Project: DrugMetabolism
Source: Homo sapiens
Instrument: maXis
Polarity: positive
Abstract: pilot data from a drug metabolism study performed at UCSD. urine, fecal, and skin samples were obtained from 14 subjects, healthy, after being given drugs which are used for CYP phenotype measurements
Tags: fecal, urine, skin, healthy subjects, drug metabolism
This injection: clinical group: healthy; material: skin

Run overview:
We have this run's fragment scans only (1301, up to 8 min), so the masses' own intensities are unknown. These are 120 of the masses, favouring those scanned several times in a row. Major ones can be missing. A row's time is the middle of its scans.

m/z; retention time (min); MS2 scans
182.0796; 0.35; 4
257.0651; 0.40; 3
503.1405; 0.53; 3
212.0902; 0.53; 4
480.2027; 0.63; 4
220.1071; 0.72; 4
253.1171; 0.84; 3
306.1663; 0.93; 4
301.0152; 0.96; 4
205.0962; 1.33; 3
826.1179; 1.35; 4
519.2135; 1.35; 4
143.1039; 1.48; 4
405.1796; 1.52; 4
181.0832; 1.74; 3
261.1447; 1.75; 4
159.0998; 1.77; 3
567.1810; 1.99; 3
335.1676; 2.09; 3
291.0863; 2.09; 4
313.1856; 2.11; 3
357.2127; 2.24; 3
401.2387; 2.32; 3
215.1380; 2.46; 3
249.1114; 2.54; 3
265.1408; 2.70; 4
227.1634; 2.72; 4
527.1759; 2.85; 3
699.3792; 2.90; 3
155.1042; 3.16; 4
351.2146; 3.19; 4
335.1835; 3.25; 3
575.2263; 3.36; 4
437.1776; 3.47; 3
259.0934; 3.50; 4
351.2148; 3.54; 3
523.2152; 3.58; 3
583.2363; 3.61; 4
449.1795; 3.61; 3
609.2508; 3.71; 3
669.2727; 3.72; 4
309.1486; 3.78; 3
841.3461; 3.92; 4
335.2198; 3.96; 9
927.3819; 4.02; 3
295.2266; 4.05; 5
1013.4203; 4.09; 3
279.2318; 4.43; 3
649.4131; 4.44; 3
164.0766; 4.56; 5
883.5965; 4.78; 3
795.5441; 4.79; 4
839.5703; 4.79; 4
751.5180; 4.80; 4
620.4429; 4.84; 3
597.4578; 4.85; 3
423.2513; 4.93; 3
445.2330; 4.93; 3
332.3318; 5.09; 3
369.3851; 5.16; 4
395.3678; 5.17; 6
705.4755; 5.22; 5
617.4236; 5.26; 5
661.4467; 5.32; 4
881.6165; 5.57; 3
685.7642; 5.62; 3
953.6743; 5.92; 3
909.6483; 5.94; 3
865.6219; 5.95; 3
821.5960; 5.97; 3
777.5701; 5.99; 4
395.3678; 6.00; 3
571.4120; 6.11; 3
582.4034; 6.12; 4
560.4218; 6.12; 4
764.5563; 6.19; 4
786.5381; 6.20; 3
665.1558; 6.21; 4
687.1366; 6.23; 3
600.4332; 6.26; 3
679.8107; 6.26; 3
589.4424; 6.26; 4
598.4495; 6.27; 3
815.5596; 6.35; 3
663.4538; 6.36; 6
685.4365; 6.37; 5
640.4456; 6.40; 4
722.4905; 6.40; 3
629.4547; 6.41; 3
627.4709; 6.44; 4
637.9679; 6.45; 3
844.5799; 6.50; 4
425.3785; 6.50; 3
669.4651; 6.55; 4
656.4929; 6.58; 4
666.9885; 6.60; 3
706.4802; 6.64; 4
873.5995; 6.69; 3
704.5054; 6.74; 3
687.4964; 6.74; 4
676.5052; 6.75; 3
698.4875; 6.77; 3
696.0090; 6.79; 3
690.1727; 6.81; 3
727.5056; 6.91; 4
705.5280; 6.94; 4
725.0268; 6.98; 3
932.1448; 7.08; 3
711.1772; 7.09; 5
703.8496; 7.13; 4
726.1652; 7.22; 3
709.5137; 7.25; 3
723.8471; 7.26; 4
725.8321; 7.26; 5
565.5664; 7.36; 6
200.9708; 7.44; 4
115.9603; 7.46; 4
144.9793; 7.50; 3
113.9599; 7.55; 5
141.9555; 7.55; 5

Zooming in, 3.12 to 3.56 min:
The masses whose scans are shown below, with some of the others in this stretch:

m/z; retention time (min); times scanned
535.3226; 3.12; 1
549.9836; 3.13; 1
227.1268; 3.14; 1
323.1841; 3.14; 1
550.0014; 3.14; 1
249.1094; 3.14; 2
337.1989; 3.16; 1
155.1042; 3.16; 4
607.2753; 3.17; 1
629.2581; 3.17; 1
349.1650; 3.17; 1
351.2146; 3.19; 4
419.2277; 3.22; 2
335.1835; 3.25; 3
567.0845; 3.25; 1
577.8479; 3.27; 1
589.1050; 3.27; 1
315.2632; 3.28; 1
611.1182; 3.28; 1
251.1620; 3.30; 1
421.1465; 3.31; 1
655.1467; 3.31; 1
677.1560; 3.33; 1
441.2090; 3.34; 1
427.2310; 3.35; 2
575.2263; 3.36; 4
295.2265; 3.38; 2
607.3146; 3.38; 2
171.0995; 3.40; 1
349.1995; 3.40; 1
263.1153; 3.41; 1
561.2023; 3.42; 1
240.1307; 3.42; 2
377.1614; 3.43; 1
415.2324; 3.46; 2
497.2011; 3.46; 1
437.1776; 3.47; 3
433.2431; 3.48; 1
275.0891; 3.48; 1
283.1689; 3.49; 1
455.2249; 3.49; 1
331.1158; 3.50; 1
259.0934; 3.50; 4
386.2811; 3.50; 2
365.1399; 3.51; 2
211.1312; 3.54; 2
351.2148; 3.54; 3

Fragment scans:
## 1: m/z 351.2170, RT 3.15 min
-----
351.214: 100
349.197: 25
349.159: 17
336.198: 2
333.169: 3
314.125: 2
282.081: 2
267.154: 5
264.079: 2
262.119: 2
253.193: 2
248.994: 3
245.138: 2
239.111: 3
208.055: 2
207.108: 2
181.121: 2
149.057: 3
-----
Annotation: Best ion formula, uncertain: C18H32NaO5+. A better scan would help confirm this.

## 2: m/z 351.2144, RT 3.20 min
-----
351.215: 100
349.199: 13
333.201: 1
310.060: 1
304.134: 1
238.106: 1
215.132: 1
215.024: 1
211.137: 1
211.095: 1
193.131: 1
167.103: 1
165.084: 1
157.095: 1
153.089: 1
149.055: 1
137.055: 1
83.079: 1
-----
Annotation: Best ion formula, uncertain: C18H32NaO5+. A better scan would help confirm this.

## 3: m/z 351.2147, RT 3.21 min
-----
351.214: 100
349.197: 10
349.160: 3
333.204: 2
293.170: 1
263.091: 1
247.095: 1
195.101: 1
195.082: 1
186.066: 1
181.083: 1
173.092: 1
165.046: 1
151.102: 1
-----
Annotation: Likely formula C18H32O5 ([M+Na]+, ion C18H32NaO5+).

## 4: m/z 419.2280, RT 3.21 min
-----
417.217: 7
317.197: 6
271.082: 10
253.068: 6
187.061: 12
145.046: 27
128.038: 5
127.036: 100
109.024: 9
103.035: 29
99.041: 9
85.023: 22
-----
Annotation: Best ion formula, uncertain: C20H35O9+. A better scan would help confirm this. Much of the strong signal is not assigned to this ion.

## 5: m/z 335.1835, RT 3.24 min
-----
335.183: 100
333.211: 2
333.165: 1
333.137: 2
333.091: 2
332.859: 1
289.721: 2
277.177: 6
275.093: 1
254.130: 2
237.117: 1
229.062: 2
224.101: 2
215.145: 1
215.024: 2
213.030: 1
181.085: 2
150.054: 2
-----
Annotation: Best ion formula, uncertain: C17H28NaO5+. This ion alone may not settle the call.

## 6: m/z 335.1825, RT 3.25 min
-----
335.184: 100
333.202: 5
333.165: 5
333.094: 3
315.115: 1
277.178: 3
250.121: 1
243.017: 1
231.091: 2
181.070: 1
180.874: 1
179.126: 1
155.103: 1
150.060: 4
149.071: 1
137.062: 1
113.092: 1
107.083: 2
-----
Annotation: Best ion formula, uncertain: C17H28NaO5+. This ion alone may not settle the call.

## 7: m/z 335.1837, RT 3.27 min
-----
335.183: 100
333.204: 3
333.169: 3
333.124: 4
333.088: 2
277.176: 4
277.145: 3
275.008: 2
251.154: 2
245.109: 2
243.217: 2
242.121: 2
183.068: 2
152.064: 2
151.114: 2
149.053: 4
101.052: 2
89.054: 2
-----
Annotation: Best ion formula, uncertain: C17H28NaO5+. This ion alone may not settle the call.

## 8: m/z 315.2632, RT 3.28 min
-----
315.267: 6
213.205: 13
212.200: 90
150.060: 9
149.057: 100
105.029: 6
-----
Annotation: Composition C17H35N2O3+; not identified further. A better scan would help confirm this. Much of the strong signal is not assigned to this ion.

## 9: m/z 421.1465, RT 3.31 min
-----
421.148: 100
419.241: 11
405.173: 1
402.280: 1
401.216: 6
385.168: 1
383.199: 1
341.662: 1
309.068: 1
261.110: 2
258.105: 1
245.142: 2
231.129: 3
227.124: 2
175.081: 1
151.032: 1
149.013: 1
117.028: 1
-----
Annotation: Composition C19H26NaO9+; not identified further. This ion alone may not settle the call.

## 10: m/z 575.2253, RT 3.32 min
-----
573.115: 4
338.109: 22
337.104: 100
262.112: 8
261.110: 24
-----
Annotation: Best ion formula, uncertain: C31H36NaO9+.

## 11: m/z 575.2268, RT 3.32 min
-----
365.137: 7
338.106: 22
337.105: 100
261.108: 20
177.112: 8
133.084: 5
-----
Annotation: Best ion formula, uncertain: C31H36NaO9+.

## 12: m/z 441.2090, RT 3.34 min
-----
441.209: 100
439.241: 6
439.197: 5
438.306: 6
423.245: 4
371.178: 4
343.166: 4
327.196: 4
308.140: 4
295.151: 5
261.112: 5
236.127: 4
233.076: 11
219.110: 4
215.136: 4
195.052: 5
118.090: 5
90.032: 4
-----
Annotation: Composition C20H34NaO9+; not identified further. A better scan would help confirm this.

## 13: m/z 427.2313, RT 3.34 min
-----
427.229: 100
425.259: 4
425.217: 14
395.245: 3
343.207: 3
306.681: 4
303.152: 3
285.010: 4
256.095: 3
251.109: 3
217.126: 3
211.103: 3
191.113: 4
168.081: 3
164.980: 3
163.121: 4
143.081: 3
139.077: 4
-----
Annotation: Composition C20H36NaO8+; not identified further. This ion alone may not settle the call.

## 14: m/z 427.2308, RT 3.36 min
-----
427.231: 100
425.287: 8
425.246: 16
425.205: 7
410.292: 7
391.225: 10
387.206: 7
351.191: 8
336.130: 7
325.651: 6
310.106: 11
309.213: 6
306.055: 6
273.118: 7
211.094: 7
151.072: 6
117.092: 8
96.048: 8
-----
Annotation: Composition C20H36NaO8+; not identified further. This ion alone may not settle the call.

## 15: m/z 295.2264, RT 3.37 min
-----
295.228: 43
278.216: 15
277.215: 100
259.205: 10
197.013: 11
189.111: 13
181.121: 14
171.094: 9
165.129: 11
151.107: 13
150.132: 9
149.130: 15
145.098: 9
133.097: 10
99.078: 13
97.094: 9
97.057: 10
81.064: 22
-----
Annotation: Composition C18H31O3+; not identified further.

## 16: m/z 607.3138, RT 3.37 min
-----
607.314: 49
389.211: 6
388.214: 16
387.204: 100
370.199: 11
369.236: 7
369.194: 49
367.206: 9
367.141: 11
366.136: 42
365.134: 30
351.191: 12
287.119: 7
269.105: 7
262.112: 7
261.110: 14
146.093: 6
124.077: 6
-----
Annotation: Best ion formula, uncertain: C33H43N4O7+. A better scan would help confirm this.
Annotated peaks: 607.314: C33H43N4O7+ (precursor) | 287.119: C19H15N2O+ | 124.077: C7H10NO+

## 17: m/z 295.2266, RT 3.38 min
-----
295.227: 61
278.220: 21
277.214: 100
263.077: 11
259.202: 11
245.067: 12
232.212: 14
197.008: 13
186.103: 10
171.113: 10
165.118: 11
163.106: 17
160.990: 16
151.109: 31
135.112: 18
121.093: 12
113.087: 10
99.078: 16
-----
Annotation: Best ion formula, uncertain: C18H31O3+. Much of the strong signal is not assigned to this ion.

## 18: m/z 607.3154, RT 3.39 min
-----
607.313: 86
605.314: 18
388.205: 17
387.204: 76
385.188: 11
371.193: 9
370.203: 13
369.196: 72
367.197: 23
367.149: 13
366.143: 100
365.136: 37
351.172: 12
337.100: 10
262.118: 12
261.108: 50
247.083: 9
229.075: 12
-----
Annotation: Best ion formula, uncertain: C33H43N4O7+. A better scan would help confirm this.
Annotated peaks: 607.313: C33H43N4O7+ (precursor) | 369.196: C25H25N2O+ | 366.143: C20H20N3O4+ | 337.100: C15H17N2O7+ | 262.118: C13H16N3O3+

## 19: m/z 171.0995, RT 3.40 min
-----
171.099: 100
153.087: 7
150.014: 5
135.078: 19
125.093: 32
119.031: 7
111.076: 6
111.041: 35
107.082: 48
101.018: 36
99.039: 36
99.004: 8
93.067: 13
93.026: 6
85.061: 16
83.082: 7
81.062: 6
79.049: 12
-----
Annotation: Composition C9H15O3+; not identified further. A better scan would help confirm this. Much of the strong signal is not assigned to this ion.

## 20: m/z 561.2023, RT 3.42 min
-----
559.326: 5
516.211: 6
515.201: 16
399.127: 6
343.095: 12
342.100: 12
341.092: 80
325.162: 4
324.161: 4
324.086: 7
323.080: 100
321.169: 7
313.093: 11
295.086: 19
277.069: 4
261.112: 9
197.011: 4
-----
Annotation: Best ion formula, uncertain: C29H29F4N2O5+. A better scan would help confirm this.

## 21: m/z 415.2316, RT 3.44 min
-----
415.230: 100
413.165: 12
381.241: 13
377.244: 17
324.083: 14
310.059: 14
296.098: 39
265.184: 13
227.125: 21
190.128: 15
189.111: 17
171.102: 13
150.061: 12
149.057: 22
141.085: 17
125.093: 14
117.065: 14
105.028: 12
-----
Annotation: Best ion formula, uncertain: C21H35O8+. A better scan would help confirm this. Much of the strong signal is not assigned to this ion.

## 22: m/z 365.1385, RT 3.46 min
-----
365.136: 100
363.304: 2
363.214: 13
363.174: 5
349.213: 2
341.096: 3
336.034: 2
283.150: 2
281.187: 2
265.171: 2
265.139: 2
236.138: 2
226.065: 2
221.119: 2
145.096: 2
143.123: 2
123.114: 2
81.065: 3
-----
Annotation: Best ion formula, uncertain: C20H22NaO5+. This ion alone may not settle the call.

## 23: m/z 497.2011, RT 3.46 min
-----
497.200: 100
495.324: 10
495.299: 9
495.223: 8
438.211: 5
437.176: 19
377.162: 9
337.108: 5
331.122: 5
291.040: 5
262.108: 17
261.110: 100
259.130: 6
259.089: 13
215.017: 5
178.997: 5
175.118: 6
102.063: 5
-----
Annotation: Best ion formula, uncertain: C22H34NaO11+. A better scan would help confirm this.
Annotated peaks: 497.200: C22H34NaO11+ (precursor) | 437.176: C20H30NaO9+ | 377.162: C20H25O7+ | 331.122: C11H23O11+

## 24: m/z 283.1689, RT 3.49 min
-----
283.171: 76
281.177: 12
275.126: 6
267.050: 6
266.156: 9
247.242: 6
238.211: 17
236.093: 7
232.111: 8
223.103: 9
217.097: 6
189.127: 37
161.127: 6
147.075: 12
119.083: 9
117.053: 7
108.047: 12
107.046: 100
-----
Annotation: Best ion formula, uncertain: C19H23O2+. A better scan would help confirm this. Much of the strong signal is not assigned to this ion.

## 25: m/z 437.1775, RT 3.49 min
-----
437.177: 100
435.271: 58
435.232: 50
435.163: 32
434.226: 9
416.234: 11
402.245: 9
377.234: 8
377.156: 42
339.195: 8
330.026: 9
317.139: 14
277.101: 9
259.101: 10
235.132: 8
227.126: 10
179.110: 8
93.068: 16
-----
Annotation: Best ion formula, uncertain: C20H30NaO9+. A better scan would help confirm this.

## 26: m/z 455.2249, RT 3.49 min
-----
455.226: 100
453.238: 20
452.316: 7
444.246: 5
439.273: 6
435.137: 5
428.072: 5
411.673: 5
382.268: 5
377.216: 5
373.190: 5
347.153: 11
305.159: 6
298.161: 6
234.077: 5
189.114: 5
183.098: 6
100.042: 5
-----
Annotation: Composition C21H36NaO9+; not identified further. This ion alone may not settle the call.

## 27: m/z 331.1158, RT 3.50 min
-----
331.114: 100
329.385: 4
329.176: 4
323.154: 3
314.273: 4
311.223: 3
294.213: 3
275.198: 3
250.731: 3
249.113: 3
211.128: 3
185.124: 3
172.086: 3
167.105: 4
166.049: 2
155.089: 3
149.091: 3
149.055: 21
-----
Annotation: Composition C18H19O6+; not identified further. A better scan would help confirm this.

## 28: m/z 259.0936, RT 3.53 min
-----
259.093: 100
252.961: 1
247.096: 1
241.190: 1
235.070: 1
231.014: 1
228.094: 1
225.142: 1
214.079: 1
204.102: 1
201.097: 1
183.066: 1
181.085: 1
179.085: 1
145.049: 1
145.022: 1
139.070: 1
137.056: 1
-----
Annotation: Best ion formula, uncertain: C13H16NaO4+. A better scan would help confirm this.

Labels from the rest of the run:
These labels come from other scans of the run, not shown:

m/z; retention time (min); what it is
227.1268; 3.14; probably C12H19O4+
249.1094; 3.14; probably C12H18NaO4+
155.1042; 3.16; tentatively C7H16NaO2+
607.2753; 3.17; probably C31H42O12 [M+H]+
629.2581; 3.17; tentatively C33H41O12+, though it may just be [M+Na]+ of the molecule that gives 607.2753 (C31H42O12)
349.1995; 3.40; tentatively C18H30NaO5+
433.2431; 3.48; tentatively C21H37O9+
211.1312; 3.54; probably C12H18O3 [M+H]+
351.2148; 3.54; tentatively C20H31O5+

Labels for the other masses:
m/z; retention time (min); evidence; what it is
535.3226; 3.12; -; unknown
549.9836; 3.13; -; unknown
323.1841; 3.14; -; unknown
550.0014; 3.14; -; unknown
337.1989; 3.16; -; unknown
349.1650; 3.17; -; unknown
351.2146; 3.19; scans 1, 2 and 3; probably C18H32O5 [M+Na]+
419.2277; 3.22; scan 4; tentatively C20H35O9+ (the spectrum may be mixed)
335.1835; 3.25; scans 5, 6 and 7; tentatively C17H28NaO5+
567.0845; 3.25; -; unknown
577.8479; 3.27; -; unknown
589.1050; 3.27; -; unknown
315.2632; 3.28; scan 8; probably C17H35N2O3+ (the spectrum may be mixed)
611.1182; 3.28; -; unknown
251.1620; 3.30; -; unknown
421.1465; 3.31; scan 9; probably C19H26NaO9+
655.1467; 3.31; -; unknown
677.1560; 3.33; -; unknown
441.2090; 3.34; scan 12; probably C20H34NaO9+
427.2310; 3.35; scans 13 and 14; probably C20H36NaO8+
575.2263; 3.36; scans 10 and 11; tentatively C31H36NaO9+
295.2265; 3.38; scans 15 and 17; probably C18H31O3+
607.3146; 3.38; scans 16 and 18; tentatively C33H43N4O7+
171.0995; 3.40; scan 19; probably C9H15O3+ (the spectrum may be mixed)
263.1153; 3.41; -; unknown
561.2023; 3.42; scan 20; tentatively C29H29F4N2O5+
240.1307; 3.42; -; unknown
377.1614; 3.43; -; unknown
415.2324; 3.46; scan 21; tentatively C21H35O8+ (the spectrum may be mixed)
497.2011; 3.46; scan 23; tentatively C22H34NaO11+
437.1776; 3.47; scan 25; tentatively C20H30NaO9+
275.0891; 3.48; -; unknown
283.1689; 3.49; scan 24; tentatively C19H23O2+ (the spectrum may be mixed)
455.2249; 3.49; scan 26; probably C21H36NaO9+
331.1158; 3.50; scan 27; probably C18H19O6+
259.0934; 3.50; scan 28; tentatively C13H16NaO4+
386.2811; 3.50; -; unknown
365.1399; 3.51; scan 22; tentatively C20H22NaO5+